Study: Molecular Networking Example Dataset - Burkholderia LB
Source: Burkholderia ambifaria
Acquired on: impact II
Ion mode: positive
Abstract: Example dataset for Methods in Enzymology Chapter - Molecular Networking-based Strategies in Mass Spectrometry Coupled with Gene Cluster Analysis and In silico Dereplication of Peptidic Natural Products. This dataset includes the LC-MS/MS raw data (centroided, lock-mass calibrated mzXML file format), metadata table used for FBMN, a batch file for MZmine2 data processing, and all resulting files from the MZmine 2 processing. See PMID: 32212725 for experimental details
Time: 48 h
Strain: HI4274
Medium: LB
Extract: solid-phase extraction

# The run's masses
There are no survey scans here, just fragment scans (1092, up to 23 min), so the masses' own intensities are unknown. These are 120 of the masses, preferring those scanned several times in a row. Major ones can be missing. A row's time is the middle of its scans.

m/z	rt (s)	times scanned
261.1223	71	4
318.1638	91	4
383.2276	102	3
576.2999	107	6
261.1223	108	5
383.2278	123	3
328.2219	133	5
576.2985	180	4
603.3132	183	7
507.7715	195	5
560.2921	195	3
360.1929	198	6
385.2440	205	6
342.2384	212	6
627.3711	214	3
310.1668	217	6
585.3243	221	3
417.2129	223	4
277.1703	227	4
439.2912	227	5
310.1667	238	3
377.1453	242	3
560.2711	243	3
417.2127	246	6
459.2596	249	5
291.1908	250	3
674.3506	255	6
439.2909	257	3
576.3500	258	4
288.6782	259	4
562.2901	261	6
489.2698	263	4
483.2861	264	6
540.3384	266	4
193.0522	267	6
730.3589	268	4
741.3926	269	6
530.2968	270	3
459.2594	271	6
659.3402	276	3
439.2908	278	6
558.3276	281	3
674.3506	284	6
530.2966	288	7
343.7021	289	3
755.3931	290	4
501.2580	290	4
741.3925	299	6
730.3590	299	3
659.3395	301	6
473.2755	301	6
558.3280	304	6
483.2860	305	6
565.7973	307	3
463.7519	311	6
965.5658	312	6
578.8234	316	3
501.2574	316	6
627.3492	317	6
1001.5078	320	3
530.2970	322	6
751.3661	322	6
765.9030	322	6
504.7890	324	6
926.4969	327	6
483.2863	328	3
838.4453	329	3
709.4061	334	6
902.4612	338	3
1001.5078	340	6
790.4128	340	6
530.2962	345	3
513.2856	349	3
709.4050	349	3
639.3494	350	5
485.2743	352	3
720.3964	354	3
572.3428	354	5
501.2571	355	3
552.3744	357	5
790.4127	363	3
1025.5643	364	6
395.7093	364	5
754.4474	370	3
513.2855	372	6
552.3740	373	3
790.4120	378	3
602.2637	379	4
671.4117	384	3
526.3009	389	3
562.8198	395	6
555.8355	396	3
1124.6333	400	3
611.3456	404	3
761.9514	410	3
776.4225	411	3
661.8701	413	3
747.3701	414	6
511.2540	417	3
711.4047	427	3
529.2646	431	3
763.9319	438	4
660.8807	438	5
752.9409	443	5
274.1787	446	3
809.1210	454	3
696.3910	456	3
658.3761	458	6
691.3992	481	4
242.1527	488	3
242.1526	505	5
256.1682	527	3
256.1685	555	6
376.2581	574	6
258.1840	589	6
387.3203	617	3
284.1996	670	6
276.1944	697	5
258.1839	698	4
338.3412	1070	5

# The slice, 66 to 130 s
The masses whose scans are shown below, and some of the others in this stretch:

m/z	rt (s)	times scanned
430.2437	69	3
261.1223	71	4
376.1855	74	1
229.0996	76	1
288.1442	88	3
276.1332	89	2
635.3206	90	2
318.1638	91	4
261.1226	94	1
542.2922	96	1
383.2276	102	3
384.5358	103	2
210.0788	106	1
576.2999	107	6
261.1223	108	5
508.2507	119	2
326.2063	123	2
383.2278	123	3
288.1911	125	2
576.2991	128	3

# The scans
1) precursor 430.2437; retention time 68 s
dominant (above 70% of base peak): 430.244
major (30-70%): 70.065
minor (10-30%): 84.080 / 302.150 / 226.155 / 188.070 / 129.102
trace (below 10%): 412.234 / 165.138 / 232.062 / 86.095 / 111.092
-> Likely NCCCCC(N)C(=O)N1CCCC1C(=O)NC(Cc1c[nH]c2ccccc12)C(=O)O or a close isomer (C22H31N5O4, [M+H]+). Likely class: Carboxylic acids and derivatives.
Annotated peaks: 430.244 C22H32N5O4+ (precursor) | 412.234 C22H30N5O3+ loss of H2O | 226.155 C11H20N3O2+ | 188.070 C11H10NO2+ | 165.138 C10H17N2+ | 129.102 C6H13N2O+ | 111.092 C6H11N2+ | 86.095 C5H12N+ | 84.080 C5H10N+ | 70.065 C4H8N+

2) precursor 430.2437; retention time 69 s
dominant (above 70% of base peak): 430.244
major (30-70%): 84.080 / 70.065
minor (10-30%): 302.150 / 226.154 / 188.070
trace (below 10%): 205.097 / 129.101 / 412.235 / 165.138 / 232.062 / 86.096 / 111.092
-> Likely NCCCCC(N)C(=O)N1CCCC1C(=O)NC(Cc1c[nH]c2ccccc12)C(=O)O or a close isomer (C22H31N5O4, [M+H]+). Likely class: Carboxylic acids and derivatives.
Annotated peaks: 430.244 C22H32N5O4+ (precursor) | 412.235 C22H30N5O3+ loss of H2O | 302.150 C16H20N3O3+ loss of C6H12N2O | 226.154 C11H20N3O2+ | 205.097 C11H13N2O2+ | 188.070 C11H10NO2+ | 165.138 C10H17N2+ | 129.101 C6H13N2O+ | 111.092 C6H11N2+ | 86.096 C5H12N+ | 84.080 C5H10N+ | 70.065 C4H8N+

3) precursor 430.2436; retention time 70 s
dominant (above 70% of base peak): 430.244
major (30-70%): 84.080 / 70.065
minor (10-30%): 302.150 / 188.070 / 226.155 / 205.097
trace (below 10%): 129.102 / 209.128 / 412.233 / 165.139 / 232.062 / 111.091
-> Likely NCCCCC(N)C(=O)N1CCCC1C(=O)NC(Cc1c[nH]c2ccccc12)C(=O)O or a close isomer (C22H31N5O4, [M+H]+).
Annotated peaks: 430.244 C22H32N5O4+ (precursor) | 412.233 C22H30N5O3+ loss of H2O | 302.150 C16H20N3O3+ loss of C6H12N2O | 226.155 C11H20N3O2+ | 209.128 C11H17N2O2+ | 205.097 C11H13N2O2+ | 188.070 C11H10NO2+ | 165.139 C10H17N2+ | 129.102 C6H13N2O+ | 111.091 C6H11N2+ | 84.080 C5H10N+ | 70.065 C4H8N+

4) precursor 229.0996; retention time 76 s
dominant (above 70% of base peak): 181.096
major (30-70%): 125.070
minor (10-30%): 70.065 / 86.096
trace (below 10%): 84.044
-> [M+H]+ of C10H16N2O2S; a weak lead is cyclo(methionylpropyl), CSCCC1NC(=O)C2CCCN2C1=O or something close to it.
Annotated peaks: 181.096 C9H13N2O2+ loss of CH4S | 125.070 C6H9N2O+ loss of C4H8OS | 86.096 C5H12N+ loss of C5H5NO2S | 70.065 C4H8N+ loss of C6H9NO2S

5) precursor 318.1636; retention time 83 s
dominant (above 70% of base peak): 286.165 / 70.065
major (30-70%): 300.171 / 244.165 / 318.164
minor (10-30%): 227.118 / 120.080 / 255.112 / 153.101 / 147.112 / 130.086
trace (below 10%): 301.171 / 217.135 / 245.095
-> By mass alone: 120.080 C8H10N+, 70.065 C4H8N+. Formula: undetermined. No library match.

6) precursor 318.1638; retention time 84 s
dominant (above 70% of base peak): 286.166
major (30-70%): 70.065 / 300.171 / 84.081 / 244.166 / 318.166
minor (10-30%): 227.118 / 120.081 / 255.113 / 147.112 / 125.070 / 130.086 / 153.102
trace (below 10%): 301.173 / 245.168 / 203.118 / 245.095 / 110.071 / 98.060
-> By mass alone: 153.102 C8H13N2O+, 147.112 C6H15N2O2+, 130.086 C6H12NO2+, 120.081 C8H10N+, 84.081 C5H10N+, 70.065 C4H8N+. Formula: undetermined. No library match.

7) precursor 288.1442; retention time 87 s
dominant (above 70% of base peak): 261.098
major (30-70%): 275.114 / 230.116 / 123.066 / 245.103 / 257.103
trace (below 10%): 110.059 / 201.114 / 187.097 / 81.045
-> Losses from the precursor: CH5N to 257.103. By mass alone: 81.045 C4H5N2+. Formula: undetermined. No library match.

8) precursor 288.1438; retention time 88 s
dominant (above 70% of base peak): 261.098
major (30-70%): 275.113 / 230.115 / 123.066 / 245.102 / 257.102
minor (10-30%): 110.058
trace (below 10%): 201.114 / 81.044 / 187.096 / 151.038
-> Losses from the precursor: CH5N to 257.102. By mass alone: 81.044 C4H5N2+. Formula: undetermined. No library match.

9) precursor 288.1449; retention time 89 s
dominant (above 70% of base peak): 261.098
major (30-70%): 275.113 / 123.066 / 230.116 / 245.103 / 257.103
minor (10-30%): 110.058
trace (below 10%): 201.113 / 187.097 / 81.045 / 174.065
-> Losses from the precursor: CH5N to 257.103. By mass alone: 81.045 C4H5N2+. Formula: undetermined. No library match.

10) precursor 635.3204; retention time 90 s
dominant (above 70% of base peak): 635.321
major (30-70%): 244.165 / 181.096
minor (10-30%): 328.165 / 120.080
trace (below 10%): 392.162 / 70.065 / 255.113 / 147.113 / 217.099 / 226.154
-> By mass alone: 120.080 C8H10N+, 70.065 C4H8N+. Formula: undetermined. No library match.

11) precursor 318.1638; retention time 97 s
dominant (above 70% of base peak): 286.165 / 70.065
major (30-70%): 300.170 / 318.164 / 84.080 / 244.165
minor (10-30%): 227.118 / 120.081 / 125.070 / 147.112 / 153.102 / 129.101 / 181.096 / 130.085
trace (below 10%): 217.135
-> Losses from the precursor: C2H2O3 to 244.165. By mass alone: 120.081 C8H10N+, 84.080 C5H10N+, 70.065 C4H8N+. Formula: undetermined. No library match.

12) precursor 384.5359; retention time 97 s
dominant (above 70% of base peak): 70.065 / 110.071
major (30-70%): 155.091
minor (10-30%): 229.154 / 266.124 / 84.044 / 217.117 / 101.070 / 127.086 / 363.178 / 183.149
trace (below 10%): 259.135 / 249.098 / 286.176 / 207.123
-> By mass alone: 101.070 C4H9N2O+, 84.044 C4H6NO+, 70.065 C4H8N+. Formula: undetermined. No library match.

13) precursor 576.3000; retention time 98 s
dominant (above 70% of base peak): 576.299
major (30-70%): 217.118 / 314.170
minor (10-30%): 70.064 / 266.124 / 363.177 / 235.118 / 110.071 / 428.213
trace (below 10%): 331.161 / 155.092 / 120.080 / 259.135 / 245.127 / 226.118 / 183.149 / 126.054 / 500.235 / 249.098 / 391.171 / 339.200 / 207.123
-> By mass alone: 120.080 C8H10N+, 70.064 C4H8N+. Formula: undetermined. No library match.

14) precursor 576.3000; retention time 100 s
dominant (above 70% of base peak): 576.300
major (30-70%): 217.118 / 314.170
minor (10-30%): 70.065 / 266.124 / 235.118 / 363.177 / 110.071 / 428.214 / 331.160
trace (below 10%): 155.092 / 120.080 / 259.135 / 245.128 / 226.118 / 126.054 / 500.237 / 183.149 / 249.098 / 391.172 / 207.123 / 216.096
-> Best ion formula, uncertain: C23H42N7O10+. The call may need more than this one scan.
Annotated peaks: 576.300 C23H42N7O10+ (precursor) | 428.214 C18H30N5O7+ loss of C5H12N2O3 | 249.098 C11H13N4O3+ | 245.128 C14H17N2O2+ | 235.118 C11H15N4O2+ | 226.118 C10H16N3O3+ | 216.096 C8H14N3O4+ | 183.149 C10H19N2O+ | 155.092 C6H11N4O+ | 126.054 C6H8NO2+ | 120.080 C8H10N+ | 110.071 C5H8N3+ | 70.065 C4H8N+

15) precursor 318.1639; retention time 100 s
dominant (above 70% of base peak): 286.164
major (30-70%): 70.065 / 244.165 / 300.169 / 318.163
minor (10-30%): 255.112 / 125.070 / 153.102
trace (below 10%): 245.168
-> Losses from the precursor: C2H2O3 to 244.165. By mass alone: 153.102 C8H13N2O+, 70.065 C4H8N+. Formula: undetermined. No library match.

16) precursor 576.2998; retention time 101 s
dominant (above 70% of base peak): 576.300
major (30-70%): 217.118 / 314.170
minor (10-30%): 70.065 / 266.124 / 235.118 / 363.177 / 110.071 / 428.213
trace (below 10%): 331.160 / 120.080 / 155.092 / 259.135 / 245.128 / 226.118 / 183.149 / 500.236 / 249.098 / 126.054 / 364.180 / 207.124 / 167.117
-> Best ion formula, uncertain: C23H42N7O10+. The call may need more than this one scan.
Annotated peaks: 576.300 C23H42N7O10+ (precursor) | 500.236 C21H34N5O9+ loss of C2H8N2O | 428.213 C18H30N5O7+ loss of C5H12N2O3 | 245.128 C14H17N2O2+ | 226.118 C10H16N3O3+ | 183.149 C10H19N2O+ | 155.092 C6H11N4O+ | 126.054 C6H8NO2+ | 120.080 C8H10N+ | 110.071 C5H8N3+ | 70.065 C4H8N+

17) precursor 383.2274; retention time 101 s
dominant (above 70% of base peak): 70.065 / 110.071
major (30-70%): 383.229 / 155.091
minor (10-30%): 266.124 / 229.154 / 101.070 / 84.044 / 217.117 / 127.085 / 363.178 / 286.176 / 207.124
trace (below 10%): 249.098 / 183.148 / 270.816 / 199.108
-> Best ion formula, uncertain: C18H31N4O5+.
Annotated peaks: 383.229 C18H31N4O5+ (precursor) | 286.176 C13H24N3O4+ loss of C5H7NO | 266.124 C13H18N2O4+• | 229.154 C11H21N2O3+ loss of C7H10N2O2 | 217.117 C9H17N2O4+ loss of C9H14N2O | 207.124 C10H15N4O+ loss of C8H16O4 | 199.108 C9H15N2O3+ loss of C9H16N2O2 | 183.148 C10H19N2O+ | 155.091 C6H11N4O+ | 127.085 C6H11N2O+ | 110.071 C5H8N3+ | 101.070 C4H9N2O+ | 84.044 C4H6NO+ | 70.065 C4H8N+

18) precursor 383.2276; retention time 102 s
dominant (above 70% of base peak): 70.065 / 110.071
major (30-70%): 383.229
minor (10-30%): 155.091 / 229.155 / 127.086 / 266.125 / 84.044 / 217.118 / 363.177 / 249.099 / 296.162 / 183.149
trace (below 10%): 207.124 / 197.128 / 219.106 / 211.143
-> Best ion formula, uncertain: C18H31N4O5+.
Annotated peaks: 383.229 C18H31N4O5+ (precursor) | 266.125 C13H18N2O4+• | 249.099 C13H15NO4+• | 229.155 C11H21N2O3+ loss of C7H10N2O2 | 217.118 C9H17N2O4+ loss of C9H14N2O | 197.128 C10H17N2O2+ loss of C8H14N2O3 | 183.149 C10H19N2O+ | 155.091 C6H11N4O+ | 127.086 C6H11N2O+ | 110.071 C5H8N3+ | 84.044 C4H6NO+ | 70.065 C4H8N+

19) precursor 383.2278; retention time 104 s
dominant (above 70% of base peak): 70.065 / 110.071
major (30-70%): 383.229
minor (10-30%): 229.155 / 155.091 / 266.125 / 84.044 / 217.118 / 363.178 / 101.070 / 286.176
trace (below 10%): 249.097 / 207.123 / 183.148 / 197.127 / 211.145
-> Best ion formula, uncertain: C18H31N4O5+.
Annotated peaks: 383.229 C18H31N4O5+ (precursor) | 286.176 C13H24N3O4+ loss of C5H7NO | 266.125 C13H18N2O4+• | 229.155 C11H21N2O3+ loss of C7H10N2O2 | 217.118 C9H17N2O4+ loss of C9H14N2O | 197.127 C10H17N2O2+ loss of C8H14N2O3 | 183.148 C10H19N2O+ | 110.071 C5H8N3+ | 101.070 C4H9N2O+ | 84.044 C4H6NO+ | 70.065 C4H8N+

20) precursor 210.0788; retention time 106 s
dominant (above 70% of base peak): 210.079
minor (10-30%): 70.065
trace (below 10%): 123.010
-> [M+H]+ of C7H15NO4S, probably 3[N-Morpholino]propane sulfonic acid, O=S(=O)(O)CCCN1CCOCC1.
Annotated peaks: 210.079 C7H16NO4S+ (precursor) | 123.010 C3H7O3S+ loss of C4H9NO | 70.065 C4H8N+ loss of C3H8O4S
Ranked candidates for C7H15NO4S [M+H]+: 3[N-Morpholino]propane sulfonic acid, O=S(=O)(O)CCCN1CCOCC1 0.84 | [(2S)-pyrrolidin-2-yl] 2-methoxyethanesulfonate, COCCS(=O)(=O)OC1CCCN1 0.04 | something else 0.12

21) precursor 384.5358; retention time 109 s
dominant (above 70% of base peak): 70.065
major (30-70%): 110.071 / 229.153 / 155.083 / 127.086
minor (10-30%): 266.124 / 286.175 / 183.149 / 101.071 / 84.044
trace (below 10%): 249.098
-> By mass alone: 101.071 C4H9N2O+, 84.044 C4H6NO+, 70.065 C4H8N+. Formula: undetermined. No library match.

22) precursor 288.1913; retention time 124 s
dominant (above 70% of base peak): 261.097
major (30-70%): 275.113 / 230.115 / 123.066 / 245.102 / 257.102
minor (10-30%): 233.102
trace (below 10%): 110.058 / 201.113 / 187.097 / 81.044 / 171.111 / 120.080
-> Best ion formula, uncertain: C13H26N3O4+. Much of the strong signal is not assigned to this ion.

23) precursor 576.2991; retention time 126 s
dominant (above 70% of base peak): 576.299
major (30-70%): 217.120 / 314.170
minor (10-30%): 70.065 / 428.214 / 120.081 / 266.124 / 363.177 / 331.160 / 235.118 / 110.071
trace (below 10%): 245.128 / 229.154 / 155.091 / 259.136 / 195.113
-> By mass alone: 155.091 C6H11N4O+, 120.081 C8H10N+, 70.065 C4H8N+. Formula: undetermined. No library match.

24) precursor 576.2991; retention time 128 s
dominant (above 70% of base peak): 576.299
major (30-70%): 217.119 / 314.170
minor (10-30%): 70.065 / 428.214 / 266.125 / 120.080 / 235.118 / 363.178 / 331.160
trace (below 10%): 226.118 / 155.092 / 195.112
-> By mass alone: 120.080 C8H10N+, 70.065 C4H8N+. Formula: undetermined. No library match.

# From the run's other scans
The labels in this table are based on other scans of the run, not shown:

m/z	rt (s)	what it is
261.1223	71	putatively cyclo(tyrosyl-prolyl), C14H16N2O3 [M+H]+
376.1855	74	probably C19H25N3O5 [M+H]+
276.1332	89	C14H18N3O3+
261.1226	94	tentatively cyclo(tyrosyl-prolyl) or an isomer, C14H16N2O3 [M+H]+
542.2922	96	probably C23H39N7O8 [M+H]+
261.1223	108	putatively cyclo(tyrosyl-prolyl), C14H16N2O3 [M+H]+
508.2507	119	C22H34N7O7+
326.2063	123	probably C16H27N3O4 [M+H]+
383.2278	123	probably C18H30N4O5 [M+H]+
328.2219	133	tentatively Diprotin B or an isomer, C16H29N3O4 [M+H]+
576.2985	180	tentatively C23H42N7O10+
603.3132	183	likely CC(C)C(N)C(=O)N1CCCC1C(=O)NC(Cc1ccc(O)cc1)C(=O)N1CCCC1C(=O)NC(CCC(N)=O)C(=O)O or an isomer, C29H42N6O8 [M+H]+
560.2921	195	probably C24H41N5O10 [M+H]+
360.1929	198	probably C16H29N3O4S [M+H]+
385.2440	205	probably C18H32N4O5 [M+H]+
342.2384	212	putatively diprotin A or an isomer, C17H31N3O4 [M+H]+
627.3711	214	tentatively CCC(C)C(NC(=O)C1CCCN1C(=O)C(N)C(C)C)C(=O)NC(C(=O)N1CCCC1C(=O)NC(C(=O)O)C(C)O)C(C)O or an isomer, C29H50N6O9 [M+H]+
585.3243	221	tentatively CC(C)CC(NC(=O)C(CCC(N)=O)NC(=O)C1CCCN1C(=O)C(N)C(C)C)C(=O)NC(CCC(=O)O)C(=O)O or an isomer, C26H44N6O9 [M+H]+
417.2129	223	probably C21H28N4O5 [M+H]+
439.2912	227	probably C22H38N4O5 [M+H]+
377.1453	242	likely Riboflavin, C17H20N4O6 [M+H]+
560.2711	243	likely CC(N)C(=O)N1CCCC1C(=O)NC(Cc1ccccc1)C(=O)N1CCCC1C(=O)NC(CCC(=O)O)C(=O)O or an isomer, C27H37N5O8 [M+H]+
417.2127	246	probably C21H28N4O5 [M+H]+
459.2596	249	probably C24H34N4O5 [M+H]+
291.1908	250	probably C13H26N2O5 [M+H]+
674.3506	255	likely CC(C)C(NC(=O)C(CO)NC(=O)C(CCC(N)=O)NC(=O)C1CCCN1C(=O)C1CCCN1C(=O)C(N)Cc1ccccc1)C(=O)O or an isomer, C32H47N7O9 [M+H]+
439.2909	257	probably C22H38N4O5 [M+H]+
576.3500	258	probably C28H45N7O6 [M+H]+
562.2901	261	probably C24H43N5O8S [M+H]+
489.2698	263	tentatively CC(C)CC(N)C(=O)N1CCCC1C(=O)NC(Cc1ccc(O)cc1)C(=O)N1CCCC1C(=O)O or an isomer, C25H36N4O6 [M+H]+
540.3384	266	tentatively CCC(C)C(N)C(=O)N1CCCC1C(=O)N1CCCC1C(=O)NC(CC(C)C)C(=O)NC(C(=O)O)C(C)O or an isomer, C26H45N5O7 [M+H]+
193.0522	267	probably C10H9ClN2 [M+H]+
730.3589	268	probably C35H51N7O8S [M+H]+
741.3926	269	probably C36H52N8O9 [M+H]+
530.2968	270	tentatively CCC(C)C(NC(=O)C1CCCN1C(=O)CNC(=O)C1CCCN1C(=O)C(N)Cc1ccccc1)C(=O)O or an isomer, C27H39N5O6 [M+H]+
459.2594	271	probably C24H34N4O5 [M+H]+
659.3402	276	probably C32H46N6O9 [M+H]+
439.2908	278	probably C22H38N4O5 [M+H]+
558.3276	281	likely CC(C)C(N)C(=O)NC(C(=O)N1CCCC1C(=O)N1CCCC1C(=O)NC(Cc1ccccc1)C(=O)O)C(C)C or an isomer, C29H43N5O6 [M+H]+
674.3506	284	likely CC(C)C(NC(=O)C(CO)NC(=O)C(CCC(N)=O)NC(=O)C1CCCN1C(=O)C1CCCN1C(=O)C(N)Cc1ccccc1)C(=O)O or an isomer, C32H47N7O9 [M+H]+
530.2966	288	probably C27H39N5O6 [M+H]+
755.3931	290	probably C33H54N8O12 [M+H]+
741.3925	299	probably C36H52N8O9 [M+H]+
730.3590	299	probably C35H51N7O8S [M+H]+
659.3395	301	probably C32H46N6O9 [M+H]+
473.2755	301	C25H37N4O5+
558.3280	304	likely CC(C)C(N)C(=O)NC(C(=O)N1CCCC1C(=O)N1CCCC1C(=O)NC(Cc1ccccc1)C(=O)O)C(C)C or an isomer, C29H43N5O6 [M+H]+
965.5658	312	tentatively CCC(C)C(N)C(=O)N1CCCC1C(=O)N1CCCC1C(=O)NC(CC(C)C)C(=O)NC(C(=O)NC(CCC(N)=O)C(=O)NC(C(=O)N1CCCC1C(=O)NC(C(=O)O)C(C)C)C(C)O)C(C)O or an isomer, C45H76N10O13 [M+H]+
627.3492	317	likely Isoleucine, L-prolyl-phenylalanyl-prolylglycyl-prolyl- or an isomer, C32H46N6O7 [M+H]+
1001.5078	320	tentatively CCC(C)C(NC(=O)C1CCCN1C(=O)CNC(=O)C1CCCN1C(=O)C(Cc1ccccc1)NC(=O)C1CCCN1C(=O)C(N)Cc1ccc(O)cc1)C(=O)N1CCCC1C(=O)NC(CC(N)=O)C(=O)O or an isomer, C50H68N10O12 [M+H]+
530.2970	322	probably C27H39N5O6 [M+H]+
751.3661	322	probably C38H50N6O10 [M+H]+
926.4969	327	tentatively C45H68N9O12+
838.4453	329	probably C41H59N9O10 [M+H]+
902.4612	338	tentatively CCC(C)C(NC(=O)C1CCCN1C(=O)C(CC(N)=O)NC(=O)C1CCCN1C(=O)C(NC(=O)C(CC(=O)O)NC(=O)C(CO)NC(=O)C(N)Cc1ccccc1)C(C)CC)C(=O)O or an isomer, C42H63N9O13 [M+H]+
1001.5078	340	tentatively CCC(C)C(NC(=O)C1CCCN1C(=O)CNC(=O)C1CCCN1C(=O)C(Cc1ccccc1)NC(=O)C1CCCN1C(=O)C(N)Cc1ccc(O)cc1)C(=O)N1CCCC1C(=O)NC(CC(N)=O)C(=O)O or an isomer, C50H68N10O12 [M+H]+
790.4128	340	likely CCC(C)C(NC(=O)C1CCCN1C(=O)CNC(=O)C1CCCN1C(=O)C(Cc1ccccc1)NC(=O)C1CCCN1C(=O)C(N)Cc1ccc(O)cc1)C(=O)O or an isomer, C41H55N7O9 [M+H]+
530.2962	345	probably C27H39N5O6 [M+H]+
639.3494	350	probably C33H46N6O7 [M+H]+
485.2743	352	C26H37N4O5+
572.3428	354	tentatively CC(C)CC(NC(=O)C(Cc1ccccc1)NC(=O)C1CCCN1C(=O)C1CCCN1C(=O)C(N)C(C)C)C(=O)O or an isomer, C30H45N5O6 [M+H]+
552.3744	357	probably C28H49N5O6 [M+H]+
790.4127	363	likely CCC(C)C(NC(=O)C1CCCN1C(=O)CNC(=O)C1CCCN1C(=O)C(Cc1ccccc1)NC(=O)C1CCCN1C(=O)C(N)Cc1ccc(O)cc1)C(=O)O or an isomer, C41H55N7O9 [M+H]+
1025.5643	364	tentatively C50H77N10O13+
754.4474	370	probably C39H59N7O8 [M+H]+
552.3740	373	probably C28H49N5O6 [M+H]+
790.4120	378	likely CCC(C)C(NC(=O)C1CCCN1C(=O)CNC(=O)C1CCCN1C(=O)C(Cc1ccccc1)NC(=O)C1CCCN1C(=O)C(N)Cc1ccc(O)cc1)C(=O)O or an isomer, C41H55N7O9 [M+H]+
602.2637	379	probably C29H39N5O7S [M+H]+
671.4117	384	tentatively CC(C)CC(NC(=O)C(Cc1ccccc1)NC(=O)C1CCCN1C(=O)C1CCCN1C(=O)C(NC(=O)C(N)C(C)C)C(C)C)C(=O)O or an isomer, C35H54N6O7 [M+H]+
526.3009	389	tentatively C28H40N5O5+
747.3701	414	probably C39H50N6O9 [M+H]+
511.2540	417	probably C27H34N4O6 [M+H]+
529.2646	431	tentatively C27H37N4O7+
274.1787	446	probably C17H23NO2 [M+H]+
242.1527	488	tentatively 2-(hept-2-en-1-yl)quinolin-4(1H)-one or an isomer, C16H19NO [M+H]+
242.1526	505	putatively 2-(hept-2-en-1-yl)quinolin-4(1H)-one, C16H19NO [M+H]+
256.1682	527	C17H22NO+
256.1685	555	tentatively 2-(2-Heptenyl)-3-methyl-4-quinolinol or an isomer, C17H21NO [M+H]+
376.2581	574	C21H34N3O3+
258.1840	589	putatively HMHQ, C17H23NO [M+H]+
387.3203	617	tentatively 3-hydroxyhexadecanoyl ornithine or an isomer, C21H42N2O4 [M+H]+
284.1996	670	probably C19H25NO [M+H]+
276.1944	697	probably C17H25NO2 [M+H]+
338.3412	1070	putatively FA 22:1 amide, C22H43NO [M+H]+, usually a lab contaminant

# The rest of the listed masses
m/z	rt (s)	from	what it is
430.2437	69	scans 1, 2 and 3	likely NCCCCC(N)C(=O)N1CCCC1C(=O)NC(Cc1c[nH]c2ccccc12)C(=O)O or an isomer, C22H31N5O4 [M+H]+
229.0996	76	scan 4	tentatively cyclo(methionylpropyl) or an isomer, C10H16N2O2S [M+H]+
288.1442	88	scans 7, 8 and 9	not assigned
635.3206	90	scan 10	not assigned
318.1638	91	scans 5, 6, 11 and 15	not assigned
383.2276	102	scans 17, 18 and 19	tentatively C18H31N4O5+
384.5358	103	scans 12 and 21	not assigned
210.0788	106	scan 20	likely 3[N-Morpholino]propane sulfonic acid, C7H15NO4S [M+H]+, usually a lab contaminant
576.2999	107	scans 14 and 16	tentatively C23H42N7O10+
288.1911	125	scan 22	tentatively C13H26N3O4+ (the spectrum may be mixed)
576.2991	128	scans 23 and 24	not assigned
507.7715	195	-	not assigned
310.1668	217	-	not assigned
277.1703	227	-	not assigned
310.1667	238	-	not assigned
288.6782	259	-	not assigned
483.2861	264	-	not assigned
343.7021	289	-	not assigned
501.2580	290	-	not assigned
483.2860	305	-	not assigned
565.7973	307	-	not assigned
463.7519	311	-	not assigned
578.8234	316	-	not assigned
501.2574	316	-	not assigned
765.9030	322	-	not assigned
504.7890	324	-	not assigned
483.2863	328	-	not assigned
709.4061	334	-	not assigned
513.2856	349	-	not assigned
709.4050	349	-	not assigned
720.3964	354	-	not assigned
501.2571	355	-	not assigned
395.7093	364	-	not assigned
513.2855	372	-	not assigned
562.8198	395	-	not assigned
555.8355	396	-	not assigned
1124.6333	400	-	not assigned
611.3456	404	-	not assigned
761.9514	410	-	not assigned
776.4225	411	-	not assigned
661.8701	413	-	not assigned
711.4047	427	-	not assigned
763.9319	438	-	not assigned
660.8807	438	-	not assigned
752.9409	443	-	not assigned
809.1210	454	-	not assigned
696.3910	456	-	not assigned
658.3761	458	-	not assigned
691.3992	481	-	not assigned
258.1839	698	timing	probably [M+H-H2O]+ of the molecule that gives 276.1944 (C17H25NO2)

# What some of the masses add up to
- At 697 s, 2 masses probably come from one molecule, C17H25NO2: 276.1944 [M+H]+ and 258.1839 [M+H-H2O]+.